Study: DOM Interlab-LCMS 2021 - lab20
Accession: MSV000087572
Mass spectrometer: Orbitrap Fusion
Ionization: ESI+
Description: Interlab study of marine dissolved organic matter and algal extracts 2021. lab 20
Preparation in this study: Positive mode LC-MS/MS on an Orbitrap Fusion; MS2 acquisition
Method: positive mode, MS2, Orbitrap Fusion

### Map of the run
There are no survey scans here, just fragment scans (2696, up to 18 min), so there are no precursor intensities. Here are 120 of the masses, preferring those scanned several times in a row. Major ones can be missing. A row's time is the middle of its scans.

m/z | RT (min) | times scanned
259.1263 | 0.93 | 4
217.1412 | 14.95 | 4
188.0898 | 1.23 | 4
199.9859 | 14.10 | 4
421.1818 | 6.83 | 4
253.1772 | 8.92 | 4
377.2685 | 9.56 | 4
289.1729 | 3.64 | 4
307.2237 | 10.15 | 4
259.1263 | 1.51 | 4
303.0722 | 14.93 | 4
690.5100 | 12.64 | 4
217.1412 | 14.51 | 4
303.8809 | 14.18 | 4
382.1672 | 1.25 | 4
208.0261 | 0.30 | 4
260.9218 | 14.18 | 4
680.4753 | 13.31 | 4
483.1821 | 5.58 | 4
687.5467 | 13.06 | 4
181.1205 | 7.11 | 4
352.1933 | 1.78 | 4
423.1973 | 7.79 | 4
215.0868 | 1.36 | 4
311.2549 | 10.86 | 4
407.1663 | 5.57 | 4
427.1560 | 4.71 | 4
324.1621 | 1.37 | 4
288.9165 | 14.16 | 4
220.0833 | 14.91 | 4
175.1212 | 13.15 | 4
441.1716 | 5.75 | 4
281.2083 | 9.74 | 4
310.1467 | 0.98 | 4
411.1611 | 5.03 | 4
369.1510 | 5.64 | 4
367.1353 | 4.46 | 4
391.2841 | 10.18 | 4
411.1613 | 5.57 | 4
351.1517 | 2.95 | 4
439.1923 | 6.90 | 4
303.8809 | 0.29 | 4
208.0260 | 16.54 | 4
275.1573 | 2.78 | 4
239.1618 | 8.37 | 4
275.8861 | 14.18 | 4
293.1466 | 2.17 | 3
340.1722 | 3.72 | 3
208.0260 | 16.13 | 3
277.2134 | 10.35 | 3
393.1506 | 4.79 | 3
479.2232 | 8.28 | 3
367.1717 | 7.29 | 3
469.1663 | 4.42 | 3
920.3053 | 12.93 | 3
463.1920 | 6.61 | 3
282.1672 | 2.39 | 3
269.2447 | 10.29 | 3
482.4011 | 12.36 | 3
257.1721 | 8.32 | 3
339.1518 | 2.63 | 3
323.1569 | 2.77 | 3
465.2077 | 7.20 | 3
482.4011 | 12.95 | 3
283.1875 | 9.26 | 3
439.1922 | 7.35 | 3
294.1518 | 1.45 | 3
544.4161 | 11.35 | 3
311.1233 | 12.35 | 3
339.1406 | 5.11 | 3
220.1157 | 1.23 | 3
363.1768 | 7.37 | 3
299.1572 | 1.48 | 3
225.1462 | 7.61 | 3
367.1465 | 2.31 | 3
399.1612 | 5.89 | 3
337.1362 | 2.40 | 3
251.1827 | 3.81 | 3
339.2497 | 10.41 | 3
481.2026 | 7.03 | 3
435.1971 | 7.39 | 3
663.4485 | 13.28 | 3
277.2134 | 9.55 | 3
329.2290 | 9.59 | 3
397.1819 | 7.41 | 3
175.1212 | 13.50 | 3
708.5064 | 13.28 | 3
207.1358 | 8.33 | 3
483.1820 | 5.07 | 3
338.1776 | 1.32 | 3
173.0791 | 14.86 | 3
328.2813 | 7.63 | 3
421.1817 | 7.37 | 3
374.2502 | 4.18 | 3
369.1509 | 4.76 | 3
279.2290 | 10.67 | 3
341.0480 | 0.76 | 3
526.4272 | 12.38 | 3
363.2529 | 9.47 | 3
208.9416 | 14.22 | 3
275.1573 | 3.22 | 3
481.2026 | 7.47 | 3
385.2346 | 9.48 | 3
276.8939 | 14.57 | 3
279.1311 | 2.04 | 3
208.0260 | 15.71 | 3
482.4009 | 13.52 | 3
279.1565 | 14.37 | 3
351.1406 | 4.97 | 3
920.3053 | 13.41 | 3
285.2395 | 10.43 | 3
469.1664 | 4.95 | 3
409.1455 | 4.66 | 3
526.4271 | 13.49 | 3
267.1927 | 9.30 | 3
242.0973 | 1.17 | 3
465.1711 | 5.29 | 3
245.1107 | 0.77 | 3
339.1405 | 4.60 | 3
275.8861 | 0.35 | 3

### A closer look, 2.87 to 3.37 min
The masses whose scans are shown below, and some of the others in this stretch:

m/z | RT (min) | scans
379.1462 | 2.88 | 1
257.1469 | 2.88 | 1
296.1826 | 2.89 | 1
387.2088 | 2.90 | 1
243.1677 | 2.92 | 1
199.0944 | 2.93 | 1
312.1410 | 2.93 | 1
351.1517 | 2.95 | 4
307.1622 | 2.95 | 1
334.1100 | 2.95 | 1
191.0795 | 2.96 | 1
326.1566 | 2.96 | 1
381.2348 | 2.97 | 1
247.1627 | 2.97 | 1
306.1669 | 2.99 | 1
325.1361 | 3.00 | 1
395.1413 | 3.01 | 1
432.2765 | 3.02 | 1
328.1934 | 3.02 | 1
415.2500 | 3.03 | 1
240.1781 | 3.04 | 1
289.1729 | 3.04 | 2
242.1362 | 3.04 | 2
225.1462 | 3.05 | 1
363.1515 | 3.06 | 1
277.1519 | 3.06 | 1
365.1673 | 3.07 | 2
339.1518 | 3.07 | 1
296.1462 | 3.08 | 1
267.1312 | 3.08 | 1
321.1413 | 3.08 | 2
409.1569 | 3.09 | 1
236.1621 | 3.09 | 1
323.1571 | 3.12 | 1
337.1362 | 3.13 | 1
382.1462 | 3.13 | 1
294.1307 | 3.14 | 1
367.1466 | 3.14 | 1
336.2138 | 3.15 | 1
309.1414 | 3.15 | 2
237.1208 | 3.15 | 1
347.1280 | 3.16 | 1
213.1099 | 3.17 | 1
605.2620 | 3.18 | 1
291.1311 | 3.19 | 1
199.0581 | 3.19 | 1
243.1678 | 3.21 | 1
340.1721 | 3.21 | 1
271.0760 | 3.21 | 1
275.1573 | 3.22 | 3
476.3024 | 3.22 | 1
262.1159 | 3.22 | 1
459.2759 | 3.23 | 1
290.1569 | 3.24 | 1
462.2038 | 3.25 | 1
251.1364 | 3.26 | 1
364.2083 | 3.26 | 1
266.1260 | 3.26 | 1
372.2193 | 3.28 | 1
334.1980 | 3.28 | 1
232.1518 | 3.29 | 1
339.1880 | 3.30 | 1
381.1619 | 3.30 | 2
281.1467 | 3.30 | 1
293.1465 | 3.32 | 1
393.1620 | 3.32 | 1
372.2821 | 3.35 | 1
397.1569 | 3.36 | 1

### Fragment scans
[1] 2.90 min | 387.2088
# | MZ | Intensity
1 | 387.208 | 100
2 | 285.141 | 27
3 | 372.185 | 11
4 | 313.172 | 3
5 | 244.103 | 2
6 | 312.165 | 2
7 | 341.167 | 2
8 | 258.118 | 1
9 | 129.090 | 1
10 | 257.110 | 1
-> Ranked ion formulas (unconfirmed): C18H31N2O7+, score 0.76. The first would be C18H30N2O7 as [M+H]+. If C18H31N2O7+: assigned ions: 341.167 C16H25N2O6+, 313.172 C15H25N2O5+, 285.141 C13H21N2O5+. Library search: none.

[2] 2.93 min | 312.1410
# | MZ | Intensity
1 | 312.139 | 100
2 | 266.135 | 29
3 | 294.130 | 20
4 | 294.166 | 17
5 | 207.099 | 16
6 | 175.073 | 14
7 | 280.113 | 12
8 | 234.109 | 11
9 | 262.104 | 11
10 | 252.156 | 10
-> C15H22NO6+; most likely C15H21NO6 as [M+H]+. No structure assigned.
Assigned peaks: 175.073 = C11H11O2+; 207.099 = C12H15O3+; 234.109 = C13H16NO3+ (loss of C2H6O3); 262.104 = C14H16NO4+; 266.135 = C14H20NO4+ (loss of CH2O2); 294.130 = C15H20NO5+ (loss of H2O); 312.139 = C15H22NO6+ (precursor)
Ranked candidates for C15H21NO6 [M+H]+: Domoic acid, CC(=CC=CC(C)C(=O)O)C1CNC(C(=O)O)C1CC(=O)O, p=21%; none of these, p=79%

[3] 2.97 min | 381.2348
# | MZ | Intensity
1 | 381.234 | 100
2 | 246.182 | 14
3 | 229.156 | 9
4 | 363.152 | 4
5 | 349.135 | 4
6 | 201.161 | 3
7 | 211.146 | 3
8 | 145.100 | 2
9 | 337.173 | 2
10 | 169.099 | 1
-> By mass alone: 169.099 C13H13+, 145.100 C11H13+. Formula: undetermined. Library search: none.

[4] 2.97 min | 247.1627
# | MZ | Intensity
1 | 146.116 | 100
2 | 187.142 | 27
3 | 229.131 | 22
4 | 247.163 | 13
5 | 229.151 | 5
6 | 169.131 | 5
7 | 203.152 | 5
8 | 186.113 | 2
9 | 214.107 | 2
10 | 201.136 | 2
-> Precursor loses C2H4O2 to 187.142. Ranked ion formulas (unconfirmed): C11H23N2O4+, score 0.88. If C11H23N2O4+: peaks explained: 187.142 C9H19N2O2+, 169.131 C9H17N2O+, 146.116 C7H16NO2+. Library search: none.

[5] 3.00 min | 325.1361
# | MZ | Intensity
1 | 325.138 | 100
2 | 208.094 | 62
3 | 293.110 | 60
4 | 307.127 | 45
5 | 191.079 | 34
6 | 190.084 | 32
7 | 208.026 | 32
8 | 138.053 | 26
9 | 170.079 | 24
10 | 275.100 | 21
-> Precursor loses CH4O to 293.110. By mass alone: 170.079 C8H12NO3+, 138.053 C7H8NO2+. Formula: undetermined. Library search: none.

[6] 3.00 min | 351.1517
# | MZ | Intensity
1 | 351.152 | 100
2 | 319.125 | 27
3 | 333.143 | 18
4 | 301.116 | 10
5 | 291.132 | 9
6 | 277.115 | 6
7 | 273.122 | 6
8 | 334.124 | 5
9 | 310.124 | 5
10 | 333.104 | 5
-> Ion formula C17H23N2O6+; adduct and structure open. This scan alone may not settle the call.
Assigned peaks: 277.115 = C14H17N2O4+ (loss of C3H6O2); 310.124 = C15H20NO6+ (loss of C2H3N); 319.125 = C16H19N2O5+ (loss of CH4O); 334.124 = C17H20NO6+ (loss of NH3); 351.152 = C17H23N2O6+ (precursor)

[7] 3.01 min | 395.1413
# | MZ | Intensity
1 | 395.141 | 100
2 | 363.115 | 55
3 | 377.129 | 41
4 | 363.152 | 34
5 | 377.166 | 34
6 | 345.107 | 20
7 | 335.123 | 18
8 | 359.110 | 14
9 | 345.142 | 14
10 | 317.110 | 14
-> Ion formula probably C18H23N2O8+.

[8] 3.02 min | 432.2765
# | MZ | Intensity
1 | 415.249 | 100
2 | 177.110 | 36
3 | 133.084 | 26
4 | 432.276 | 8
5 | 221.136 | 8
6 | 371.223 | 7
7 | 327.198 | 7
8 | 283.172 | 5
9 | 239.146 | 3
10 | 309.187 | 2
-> [M+NH4]+ of C18H38O10, probably Nonaethylene glycol, OCCOCCOCCOCCOCCOCCOCCOCCOCCO.
Assigned peaks: 133.084 = C6H13O3+; 177.110 = C8H17O4+; 221.136 = C10H21O5+; 283.172 = C12H27O7+; 327.198 = C14H31O8+; 371.223 = C16H35O9+ (loss of C2H7NO); 415.249 = C18H39O10+ (loss of NH3); 432.276 = C18H42NO10+ (precursor)
Ranked candidates for C18H38O10 [M+NH4]+: Nonaethylene glycol, OCCOCCOCCOCCOCCOCCOCCOCCOCCO, p=84%; none of these, p=16%

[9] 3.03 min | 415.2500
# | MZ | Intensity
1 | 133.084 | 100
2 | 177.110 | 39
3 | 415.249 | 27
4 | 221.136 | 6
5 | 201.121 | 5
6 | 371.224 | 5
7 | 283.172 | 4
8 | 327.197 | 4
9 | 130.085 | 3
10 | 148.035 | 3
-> Elutes with scan 8, and together they fit one molecule, C18H38O10, as [M+NH4]+ there and [M+H]+ here. [M+H]+ of C18H38O10, probably Nonaethylene glycol, OCCOCCOCCOCCOCCOCCOCCOCCOCCO.
Assigned peaks: 133.084 = C6H13O3+; 177.110 = C8H17O4+; 221.136 = C10H21O5+; 283.172 = C12H27O7+; 327.197 = C14H31O8+ (loss of C4H8O2); 371.224 = C16H35O9+ (loss of C2H4O); 415.249 = C18H39O10+ (precursor)
Ranked candidates for C18H38O10 [M+H]+: Nonaethylene glycol, OCCOCCOCCOCCOCCOCCOCCOCCOCCO, p=83%; none of these, p=17%

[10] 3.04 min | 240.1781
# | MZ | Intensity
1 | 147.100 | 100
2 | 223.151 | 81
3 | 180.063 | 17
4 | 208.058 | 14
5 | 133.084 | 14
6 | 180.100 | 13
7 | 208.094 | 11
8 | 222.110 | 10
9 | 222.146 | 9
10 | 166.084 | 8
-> [M+NH4]+ of C10H22O5; a weak lead is Tetraglyme, COCCOCCOCCOCCOC or something close to it.
Assigned peaks: 147.100 = C7H15O3+; 223.151 = C10H23O5+ (loss of NH3)
Ranked candidates for C10H22O5 [M+NH4]+: Tetraglyme, COCCOCCOCCOCCOC, p=13%; none of these, p=87%

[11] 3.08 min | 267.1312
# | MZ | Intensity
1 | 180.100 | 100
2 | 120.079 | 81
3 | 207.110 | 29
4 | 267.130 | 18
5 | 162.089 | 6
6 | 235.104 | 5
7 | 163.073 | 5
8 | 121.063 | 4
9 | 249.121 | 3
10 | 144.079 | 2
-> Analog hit: 3-hydroxypentanoyl phenylalanine | CCC(O)CC(=O)NC(Cc1ccccc1)C(=O)O | [M+H]+ | delta +0.9952 | +N -CH. 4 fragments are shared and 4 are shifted. That gives C13H18N2O4 ([M+H]+). Treat the relationship as a lead only.
Assigned peaks: 120.079 = C8H10N+; 121.063 = C8H9O+; 163.073 = C10H11O2+; 180.100 = C10H14NO2+ (loss of C3H5NO2); 207.110 = C11H15N2O2+ (loss of C2H4O2); 267.130 = C13H19N2O4+ (precursor)

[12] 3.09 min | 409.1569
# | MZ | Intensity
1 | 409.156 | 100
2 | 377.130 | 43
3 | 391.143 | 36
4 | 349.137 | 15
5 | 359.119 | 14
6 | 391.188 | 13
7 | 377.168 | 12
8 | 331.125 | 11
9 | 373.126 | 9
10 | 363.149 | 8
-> C19H25N2O8+; most likely C19H24N2O8 as [M+H]+. No structure assigned.

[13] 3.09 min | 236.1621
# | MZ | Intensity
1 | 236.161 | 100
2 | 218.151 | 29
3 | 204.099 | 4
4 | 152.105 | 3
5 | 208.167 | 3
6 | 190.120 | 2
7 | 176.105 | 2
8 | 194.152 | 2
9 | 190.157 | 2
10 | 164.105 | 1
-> Ion formula C14H22NO2+; adduct and structure open.
Assigned peaks: 152.105 = C9H14NO+ (loss of C5H8O); 164.105 = C10H14NO+ (loss of C4H8O); 176.105 = C11H14NO+ (loss of C3H8O); 190.120 = C12H16NO+ (loss of C2H6O); 190.157 = C13H20N+ (loss of CH2O2); 194.152 = C12H20NO+ (loss of C2H2O); 208.167 = C13H22NO+ (loss of CO); 218.151 = C14H20NO+ (loss of H2O); 236.161 = C14H22NO2+ (precursor)

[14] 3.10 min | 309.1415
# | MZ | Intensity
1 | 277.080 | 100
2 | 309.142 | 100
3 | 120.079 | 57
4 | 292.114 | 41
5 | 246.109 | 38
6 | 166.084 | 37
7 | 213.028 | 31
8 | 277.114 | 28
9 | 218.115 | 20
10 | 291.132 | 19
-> C15H21N2O5+; most likely C15H20N2O5 as [M+H]+. No structure assigned.
Assigned peaks: 120.079 = C8H10N+; 166.084 = C9H12NO2+; 218.115 = C13H16NO2+ (loss of C2H5NO3); 246.109 = C14H16NO3+ (loss of CH5NO2); 277.114 = C14H17N2O4+ (loss of CH4O); 292.114 = C15H18NO5+ (loss of NH3); 309.142 = C15H21N2O5+ (precursor)

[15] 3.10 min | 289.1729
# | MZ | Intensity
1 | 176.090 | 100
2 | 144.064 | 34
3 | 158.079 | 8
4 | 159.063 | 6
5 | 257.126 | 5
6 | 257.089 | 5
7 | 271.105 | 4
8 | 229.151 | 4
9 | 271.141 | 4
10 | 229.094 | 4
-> C13H25N2O5+; most likely C13H24N2O5 as [M+H]+. No structure assigned.
Assigned peaks: 144.064 = C6H10NO3+; 158.079 = C7H12NO3+; 159.063 = C7H11O4+; 176.090 = C7H14NO4+; 229.151 = C11H21N2O3+ (loss of C2H4O2)

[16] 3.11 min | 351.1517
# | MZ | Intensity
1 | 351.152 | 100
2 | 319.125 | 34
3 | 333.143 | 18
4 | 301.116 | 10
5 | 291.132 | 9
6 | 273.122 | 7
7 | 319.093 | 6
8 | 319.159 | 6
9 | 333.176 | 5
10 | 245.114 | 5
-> Ion formula C17H23N2O6+; adduct and structure open. This scan alone may not settle the call.

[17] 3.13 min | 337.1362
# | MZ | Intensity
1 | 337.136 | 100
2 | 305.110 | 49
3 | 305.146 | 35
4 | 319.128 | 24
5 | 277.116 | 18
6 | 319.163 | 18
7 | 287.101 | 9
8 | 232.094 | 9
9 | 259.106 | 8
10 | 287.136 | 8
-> Ion formula C16H21N2O6+; adduct and structure open.

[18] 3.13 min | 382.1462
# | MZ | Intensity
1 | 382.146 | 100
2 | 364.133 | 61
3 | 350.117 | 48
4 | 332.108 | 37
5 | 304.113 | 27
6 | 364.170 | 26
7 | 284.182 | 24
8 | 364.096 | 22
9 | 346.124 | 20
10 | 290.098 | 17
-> Ion formula probably C18H24NO8+. This ion alone may not settle the call.

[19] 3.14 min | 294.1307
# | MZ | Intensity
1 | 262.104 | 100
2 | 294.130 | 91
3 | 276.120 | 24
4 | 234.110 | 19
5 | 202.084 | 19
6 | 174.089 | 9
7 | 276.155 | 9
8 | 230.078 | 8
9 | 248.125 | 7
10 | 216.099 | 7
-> C15H20NO5+; most likely C15H19NO5 as [M+H]+. No structure assigned.
Assigned peaks: 174.089 = C11H12NO+; 202.084 = C12H12NO2+ (loss of C3H8O3); 216.099 = C13H14NO2+ (loss of C2H6O3); 230.078 = C13H12NO3+; 234.110 = C13H16NO3+ (loss of C2H4O2); 248.125 = C14H18NO3+ (loss of CH2O2); 262.104 = C14H16NO4+ (loss of CH4O); 276.120 = C15H18NO4+ (loss of H2O); 294.130 = C15H20NO5+ (precursor)

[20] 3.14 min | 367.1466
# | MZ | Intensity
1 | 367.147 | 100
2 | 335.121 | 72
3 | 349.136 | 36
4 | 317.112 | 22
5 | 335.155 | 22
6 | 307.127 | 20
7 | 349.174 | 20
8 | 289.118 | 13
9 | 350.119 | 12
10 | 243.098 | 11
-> Ion formula probably C17H23N2O7+.
Assigned peaks: 243.098 = C15H15O3+; 335.121 = C16H19N2O6+ (loss of CH4O); 349.136 = C17H21N2O6+ (loss of H2O); 350.119 = C17H20NO7+ (loss of NH3); 367.147 = C17H23N2O7+ (precursor)

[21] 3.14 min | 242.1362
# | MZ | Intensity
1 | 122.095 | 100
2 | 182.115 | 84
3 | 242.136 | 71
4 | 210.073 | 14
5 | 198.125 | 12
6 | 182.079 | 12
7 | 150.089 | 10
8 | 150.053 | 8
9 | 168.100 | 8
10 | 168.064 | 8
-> Tentatively C=C(C)C1CNC(C(=O)OC)C1CC(=O)OC (C12H19NO4, [M+H]+). Likely class: Carboxylic acids and derivatives.
Assigned peaks: 122.095 = C8H12N+; 150.089 = C9H12NO+ (loss of C3H8O3); 168.064 = C8H10NO3+ (loss of C4H10O); 168.100 = C9H14NO2+ (loss of C3H6O2); 182.079 = C9H12NO3+ (loss of C3H8O); 182.115 = C10H16NO2+ (loss of C2H4O2); 242.136 = C12H20NO4+ (precursor)
Ranked candidates for C12H19NO4 [M+H]+: C=C(C)C1CNC(C(=O)OC)C1CC(=O)OC, p=58%; none of these, p=42%

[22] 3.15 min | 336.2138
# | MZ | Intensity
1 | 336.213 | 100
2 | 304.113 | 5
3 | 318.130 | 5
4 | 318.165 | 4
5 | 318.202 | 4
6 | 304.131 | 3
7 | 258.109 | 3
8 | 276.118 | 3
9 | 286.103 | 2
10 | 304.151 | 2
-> Ion formula probably C19H30NO4+.

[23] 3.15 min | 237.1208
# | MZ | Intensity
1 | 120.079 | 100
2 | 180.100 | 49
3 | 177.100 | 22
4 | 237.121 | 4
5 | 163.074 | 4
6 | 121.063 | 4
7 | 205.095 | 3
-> [M+H]+ of C12H16N2O3; probably methyl (2S)-2-[(2-aminoacetyl)amino]-3-phenylpropanoate, COC(=O)C(Cc1ccccc1)NC(=O)CN or a near isomer. Likely class: Carboxylic acids and derivatives.
Assigned peaks: 120.079 = C8H10N+; 177.100 = C10H13N2O+ (loss of C2H4O2); 180.100 = C10H14NO2+ (loss of C2H3NO); 237.121 = C12H17N2O3+ (precursor)

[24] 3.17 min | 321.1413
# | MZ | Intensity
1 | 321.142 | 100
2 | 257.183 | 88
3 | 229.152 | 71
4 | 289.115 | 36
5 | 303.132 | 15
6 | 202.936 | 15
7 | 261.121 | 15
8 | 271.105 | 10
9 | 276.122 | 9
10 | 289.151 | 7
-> Ion formula C16H21N2O5+; adduct and structure open. This scan alone may not settle the call.

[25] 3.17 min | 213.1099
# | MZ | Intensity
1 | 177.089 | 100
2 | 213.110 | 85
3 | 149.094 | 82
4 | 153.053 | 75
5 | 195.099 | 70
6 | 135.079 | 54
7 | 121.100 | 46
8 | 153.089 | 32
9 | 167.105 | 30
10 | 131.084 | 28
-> Ion formula C11H17O4+; adduct and structure open.
Assigned peaks: 121.100 = C9H13+ (loss of C2H4O4); 131.084 = C10H11+; 135.079 = C9H11O+ (loss of C2H6O3); 149.094 = C10H13O+ (loss of CH2O2 + H2O); 153.053 = C8H9O3+ (loss of C3H8O); 153.089 = C9H13O2+ (loss of C2H4O2); 167.105 = C10H15O2+ (loss of CH2O2); 177.089 = C11H13O2+ (loss of 2 H2O); 195.099 = C11H15O3+ (loss of H2O); 213.110 = C11H17O4+ (precursor)

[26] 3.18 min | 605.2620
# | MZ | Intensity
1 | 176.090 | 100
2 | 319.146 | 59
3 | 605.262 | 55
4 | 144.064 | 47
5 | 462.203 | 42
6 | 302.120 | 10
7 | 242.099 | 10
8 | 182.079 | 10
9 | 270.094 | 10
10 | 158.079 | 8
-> C25H41N4O13+; most likely C25H40N4O13 as [M+H]+. No structure assigned.
Assigned peaks: 144.064 = C6H10NO3+; 158.079 = C7H12NO3+; 176.090 = C7H14NO4+; 182.079 = C9H12NO3+; 242.099 = C11H16NO5+; 270.094 = C12H16NO6+; 302.120 = C13H20NO7+; 319.146 = C13H23N2O7+; 462.203 = C19H32N3O10+; 605.262 = C25H41N4O13+ (precursor)
Ranked candidates for C25H40N4O13 [M+H]+: COC(=O)CCC(NC(=O)CCC(NC(=O)CCC(NC(=O)CCC(N)C(=O)OC)C(=O)OC)C(=O)OC)C(=O)OC (in silico), p=15%; none of these, p=85%

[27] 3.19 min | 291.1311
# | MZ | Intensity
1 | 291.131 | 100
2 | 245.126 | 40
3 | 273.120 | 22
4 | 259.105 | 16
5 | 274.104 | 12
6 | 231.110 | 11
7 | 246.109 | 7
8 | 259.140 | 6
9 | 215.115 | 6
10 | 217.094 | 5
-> Ion formula C15H19N2O4+; adduct and structure open.
Assigned peaks: 215.115 = C13H15N2O+ (loss of C2H4O3); 217.094 = C12H13N2O2+ (loss of C3H6O2); 231.110 = C13H15N2O2+ (loss of C2H4O2); 245.126 = C14H17N2O2+ (loss of CH2O2); 246.109 = C14H16NO3+ (loss of CH3NO); 259.105 = C14H15N2O3+ (loss of CH4O); 273.120 = C15H17N2O3+ (loss of H2O); 274.104 = C15H16NO4+ (loss of NH3); 291.131 = C15H19N2O4+ (precursor)

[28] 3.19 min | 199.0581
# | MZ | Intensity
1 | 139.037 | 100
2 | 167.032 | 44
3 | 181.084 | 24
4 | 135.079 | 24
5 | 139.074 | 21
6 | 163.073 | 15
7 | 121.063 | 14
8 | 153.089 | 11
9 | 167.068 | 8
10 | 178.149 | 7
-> C9H11O5+; most likely C9H10O5 as [M+H]+. No structure assigned.
Assigned peaks: 121.063 = C8H9O+ (loss of CH2O4); 139.037 = C7H7O3+ (loss of C2H4O2); 167.032 = C8H7O4+ (loss of CH4O)

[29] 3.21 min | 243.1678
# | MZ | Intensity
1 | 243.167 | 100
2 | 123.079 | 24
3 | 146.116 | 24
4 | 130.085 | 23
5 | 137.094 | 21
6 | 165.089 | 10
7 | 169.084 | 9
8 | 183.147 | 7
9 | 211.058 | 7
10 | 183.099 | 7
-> Precursor loses C2H4O2 to 183.147. By mass alone: 169.084 C9H13O3+, 146.116 C7H16NO2+, 137.094 C9H13O+, 130.085 C6H12NO2+, 123.079 C8H11O+. Ranked ion formulas (unconfirmed): C12H23N2O3+, score 0.27. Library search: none.

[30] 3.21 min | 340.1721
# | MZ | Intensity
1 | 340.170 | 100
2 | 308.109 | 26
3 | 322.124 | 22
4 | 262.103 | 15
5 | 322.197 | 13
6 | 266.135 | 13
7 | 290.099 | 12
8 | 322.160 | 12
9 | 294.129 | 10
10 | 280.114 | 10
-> Ion formula C17H26NO6+; adduct and structure open. This scan alone may not settle the call.

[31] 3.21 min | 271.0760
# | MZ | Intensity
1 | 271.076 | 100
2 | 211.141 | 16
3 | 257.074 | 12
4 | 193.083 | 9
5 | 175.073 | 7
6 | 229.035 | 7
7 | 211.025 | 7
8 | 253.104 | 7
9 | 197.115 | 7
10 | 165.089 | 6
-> Formula: undetermined. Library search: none.

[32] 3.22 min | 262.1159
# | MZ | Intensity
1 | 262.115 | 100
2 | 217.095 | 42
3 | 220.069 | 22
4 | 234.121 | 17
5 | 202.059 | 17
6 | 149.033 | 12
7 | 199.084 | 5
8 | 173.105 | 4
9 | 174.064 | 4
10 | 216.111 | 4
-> [M+H]+ of C13H15N3O3, probably Imazapyr, CC(C)C1(C)NC(c2ncccc2C(=O)O)=NC1=O.
Assigned peaks: 149.033 = C7H5N2O2+; 173.105 = C11H13N2+ (loss of C2H3NO3); 174.064 = C9H8N3O+ (loss of C4H8O2); 199.084 = C12H11N2O+ (loss of CH5NO2); 202.059 = C10H8N3O2+ (loss of C3H8O); 216.111 = C12H14N3O+ (loss of CH2O2); 217.095 = C12H13N2O2+ (loss of CH3NO); 220.069 = C10H10N3O3+ (loss of C3H6); 234.121 = C12H16N3O2+ (loss of CO); 262.115 = C13H16N3O3+ (precursor)
Ranked candidates for C13H15N3O3 [M+H]+: Imazapyr, CC(C)C1(C)NC(c2ncccc2C(=O)O)=NC1=O, p=86%; none of these, p=14%

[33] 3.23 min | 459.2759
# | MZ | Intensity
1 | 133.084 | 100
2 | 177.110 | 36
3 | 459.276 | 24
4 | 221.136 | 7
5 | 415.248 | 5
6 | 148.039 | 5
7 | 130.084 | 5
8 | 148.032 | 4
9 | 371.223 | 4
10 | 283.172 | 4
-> [M+H]+ of C20H42O11, probably decaethylene glycol, OCCOCCOCCOCCOCCOCCOCCOCCOCCOCCO. Likely class: Organooxygen compounds.
Assigned peaks: 133.084 = C6H13O3+; 177.110 = C8H17O4+; 221.136 = C10H21O5+; 283.172 = C12H27O7+; 371.223 = C16H35O9+ (loss of C4H8O2); 415.248 = C18H39O10+ (loss of C2H4O); 459.276 = C20H43O11+ (precursor)
Ranked candidates for C20H42O11 [M+H]+: decaethylene glycol, OCCOCCOCCOCCOCCOCCOCCOCCOCCOCCO, p=83%; none of these, p=17%

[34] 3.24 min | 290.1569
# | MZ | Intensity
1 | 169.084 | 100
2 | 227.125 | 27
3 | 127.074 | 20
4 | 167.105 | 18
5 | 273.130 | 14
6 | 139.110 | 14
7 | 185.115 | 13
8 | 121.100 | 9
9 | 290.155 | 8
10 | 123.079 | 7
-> Ion formula C13H24NO6+; adduct and structure open.
Assigned peaks: 121.100 = C9H13+; 123.079 = C8H11O+; 127.074 = C7H11O2+; 139.110 = C9H15O+; 167.105 = C10H15O2+; 169.084 = C9H13O3+; 185.115 = C10H17O3+; 227.125 = C12H19O4+ (loss of CH5NO2); 273.130 = C13H21O6+ (loss of NH3); 290.155 = C13H24NO6+ (precursor)

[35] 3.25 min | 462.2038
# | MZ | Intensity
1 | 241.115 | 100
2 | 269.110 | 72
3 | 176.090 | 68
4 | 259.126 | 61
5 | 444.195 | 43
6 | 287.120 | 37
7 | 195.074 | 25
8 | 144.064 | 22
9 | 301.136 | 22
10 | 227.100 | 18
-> Precursor loses C8H13NO5 to 259.126. Ranked ion formulas (unconfirmed): C19H32N3O10+, score 0.85. The first would be C19H31N3O10 as [M+H]+. If C19H32N3O10+: fragment formulas: 301.136 C13H21N2O6+, 287.120 C12H19N2O6+, 269.110 C12H17N2O5+, 259.126 C11H19N2O5+, 241.115 C11H17N2O4+, 227.100 C10H15N2O4+, 195.074 C9H11N2O3+, 176.090 C7H14NO4+, 144.064 C6H10NO3+. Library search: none.

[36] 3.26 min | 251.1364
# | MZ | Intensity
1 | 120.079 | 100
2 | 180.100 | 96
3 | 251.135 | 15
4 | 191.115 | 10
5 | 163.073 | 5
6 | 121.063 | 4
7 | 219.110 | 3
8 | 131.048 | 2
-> Ion formula C13H19N2O3+; adduct and structure open.
Assigned peaks: 120.079 = C8H10N+; 121.063 = C8H9O+; 163.073 = C10H11O2+ (loss of C3H8N2O); 180.100 = C10H14NO2+ (loss of C3H5NO); 191.115 = C11H15N2O+ (loss of C2H4O2); 251.135 = C13H19N2O3+ (precursor)

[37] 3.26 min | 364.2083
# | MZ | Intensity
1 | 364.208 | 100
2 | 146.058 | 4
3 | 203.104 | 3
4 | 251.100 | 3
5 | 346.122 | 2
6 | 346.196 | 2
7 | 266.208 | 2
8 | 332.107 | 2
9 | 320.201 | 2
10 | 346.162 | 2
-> Ion formula probably C20H30NO5+.
Assigned peaks: 146.058 = C9H8NO+; 203.104 = C13H15O2+; 266.208 = C16H28NO2+ (loss of C4H2O3); 346.196 = C20H28NO4+ (loss of H2O); 364.208 = C20H30NO5+ (precursor)

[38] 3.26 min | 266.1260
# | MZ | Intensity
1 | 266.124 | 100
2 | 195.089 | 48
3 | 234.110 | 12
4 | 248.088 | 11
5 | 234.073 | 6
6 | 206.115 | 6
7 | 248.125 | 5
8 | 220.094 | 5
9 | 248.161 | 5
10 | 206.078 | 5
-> Ranked ion formulas (unconfirmed): C16H16N3O+, score 0.08. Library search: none.

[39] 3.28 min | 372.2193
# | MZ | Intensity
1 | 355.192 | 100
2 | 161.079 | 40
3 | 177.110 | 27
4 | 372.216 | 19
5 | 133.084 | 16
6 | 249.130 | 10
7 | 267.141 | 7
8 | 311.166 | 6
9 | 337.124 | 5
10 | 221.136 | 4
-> C15H34NO9+; most likely C15H30O9 as [M+NH4]+. No structure assigned.
Assigned peaks: 133.084 = C6H13O3+; 161.079 = C7H13O4+; 177.110 = C8H17O4+; 221.136 = C10H21O5+; 267.141 = C11H23O7+; 311.166 = C13H27O8+ (loss of C2H7NO); 355.192 = C15H31O9+ (loss of NH3); 372.216 = C15H34NO9+ (precursor)
Ranked candidates for C15H30O9 [M+NH4]+: O=C(O)CCOCCOCCOCCOCCOCCOCCO, p=22%; none of these, p=78%

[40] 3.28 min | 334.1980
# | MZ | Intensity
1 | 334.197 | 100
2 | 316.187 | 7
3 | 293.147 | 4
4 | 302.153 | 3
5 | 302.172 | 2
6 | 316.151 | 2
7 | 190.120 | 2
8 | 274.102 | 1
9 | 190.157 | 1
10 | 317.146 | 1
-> Ion formula C19H28NO4+; adduct and structure open.

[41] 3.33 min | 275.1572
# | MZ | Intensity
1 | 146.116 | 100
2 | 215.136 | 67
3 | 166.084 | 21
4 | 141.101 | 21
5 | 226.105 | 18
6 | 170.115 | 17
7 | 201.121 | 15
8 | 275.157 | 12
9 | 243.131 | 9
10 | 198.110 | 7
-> C12H23N2O5+; most likely C12H22N2O5 as [M+H]+. No structure assigned.
Assigned peaks: 141.101 = C7H13N2O+; 146.116 = C7H16NO2+; 166.084 = C9H12NO2+; 170.115 = C9H16NO2+; 198.110 = C10H16NO3+ (loss of C2H7NO2); 201.121 = C9H17N2O3+ (loss of C3H6O2); 215.136 = C10H19N2O3+ (loss of C2H4O2); 226.105 = C11H16NO4+; 243.131 = C11H19N2O4+ (loss of CH4O); 275.157 = C12H23N2O5+ (precursor)

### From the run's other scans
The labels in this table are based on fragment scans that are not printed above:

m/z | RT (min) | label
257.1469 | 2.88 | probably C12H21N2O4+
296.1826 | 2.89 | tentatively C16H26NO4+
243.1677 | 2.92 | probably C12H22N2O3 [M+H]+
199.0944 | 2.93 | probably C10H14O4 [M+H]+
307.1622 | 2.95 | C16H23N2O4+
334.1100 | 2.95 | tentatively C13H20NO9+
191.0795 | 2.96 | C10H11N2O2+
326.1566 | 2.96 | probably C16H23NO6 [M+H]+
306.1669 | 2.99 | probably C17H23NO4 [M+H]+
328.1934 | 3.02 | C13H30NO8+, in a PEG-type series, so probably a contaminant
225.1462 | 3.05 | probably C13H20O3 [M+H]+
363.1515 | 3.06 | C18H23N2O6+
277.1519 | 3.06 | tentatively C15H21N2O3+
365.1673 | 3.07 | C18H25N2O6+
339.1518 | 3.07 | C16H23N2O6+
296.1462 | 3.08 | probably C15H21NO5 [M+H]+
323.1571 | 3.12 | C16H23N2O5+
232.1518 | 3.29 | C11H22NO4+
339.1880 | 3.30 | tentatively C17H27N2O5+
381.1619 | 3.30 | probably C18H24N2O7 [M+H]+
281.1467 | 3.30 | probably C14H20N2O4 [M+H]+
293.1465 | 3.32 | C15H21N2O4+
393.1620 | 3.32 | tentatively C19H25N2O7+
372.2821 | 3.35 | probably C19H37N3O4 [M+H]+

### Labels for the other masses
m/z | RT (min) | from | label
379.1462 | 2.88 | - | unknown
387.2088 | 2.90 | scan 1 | unknown
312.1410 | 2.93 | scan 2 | probably C15H21NO6 [M+H]+
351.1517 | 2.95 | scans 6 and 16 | probably C17H23N2O6+
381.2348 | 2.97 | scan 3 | unknown
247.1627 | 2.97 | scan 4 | unknown
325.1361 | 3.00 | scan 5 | unknown
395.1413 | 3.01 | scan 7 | tentatively C18H23N2O8+
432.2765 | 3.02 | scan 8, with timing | probably [M+NH4]+ of the molecule that gives 415.2500 (likely Nonaethylene glycol), usually a lab contaminant
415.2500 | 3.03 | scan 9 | likely Nonaethylene glycol, C18H38O10 [M+H]+, usually a lab contaminant
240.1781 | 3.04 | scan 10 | tentatively Tetraglyme or an isomer, C10H22O5 [M+NH4]+, usually a lab contaminant
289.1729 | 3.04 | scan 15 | probably C13H24N2O5 [M+H]+
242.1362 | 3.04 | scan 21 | tentatively C=C(C)C1CNC(C(=O)OC)C1CC(=O)OC, C12H19NO4 [M+H]+
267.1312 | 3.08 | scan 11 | probably C13H18N2O4 [M+H]+
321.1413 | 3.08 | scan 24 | probably C16H21N2O5+
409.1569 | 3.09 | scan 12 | probably C19H24N2O8 [M+H]+
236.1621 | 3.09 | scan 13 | C14H22NO2+
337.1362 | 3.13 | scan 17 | probably C16H21N2O6+
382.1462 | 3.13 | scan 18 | tentatively C18H24NO8+
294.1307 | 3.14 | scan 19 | probably C15H19NO5 [M+H]+
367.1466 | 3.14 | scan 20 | tentatively C17H23N2O7+
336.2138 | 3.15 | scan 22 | tentatively C19H30NO4+
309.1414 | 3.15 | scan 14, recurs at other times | probably C15H20N2O5 [M+H]+ (perhaps background, or a peak's tail)
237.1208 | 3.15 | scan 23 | likely methyl (2S)-2-[(2-aminoacetyl)amino]-3-phenylpropanoate or an isomer, C12H16N2O3 [M+H]+
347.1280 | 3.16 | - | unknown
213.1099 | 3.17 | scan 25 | C11H17O4+
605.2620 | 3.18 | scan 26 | probably C25H40N4O13 [M+H]+
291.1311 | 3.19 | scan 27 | C15H19N2O4+
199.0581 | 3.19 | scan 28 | probably C9H10O5 [M+H]+
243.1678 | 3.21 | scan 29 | unknown
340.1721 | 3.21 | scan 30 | probably C17H26NO6+
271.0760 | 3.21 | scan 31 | unknown
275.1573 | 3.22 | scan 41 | probably C12H22N2O5 [M+H]+
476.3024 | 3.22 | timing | probably [M+NH4]+ of the molecule that gives 459.2759 (likely decaethylene glycol), usually a lab contaminant
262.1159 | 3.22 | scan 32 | likely Imazapyr, C13H15N3O3 [M+H]+
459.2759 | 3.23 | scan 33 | likely decaethylene glycol, C20H42O11 [M+H]+, usually a lab contaminant
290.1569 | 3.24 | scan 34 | C13H24NO6+
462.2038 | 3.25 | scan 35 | unknown
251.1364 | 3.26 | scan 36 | C13H19N2O3+
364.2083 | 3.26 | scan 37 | tentatively C20H30NO5+
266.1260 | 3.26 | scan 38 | unknown
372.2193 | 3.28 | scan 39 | probably C15H30O9 [M+NH4]+, in a PEG-type series, so probably a contaminant
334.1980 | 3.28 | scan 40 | probably C19H28NO4+
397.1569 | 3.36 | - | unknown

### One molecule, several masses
- At 3.03 min, 2 masses probably come from one molecule, likely Nonaethylene glycol (C18H38O10), usually a lab contaminant: 415.2500 [M+H]+ and 432.2765 [M+NH4]+.
- At 3.23 min, 2 masses probably come from one molecule, likely decaethylene glycol (C20H42O11), usually a lab contaminant: 459.2759 [M+H]+ and 476.3024 [M+NH4]+.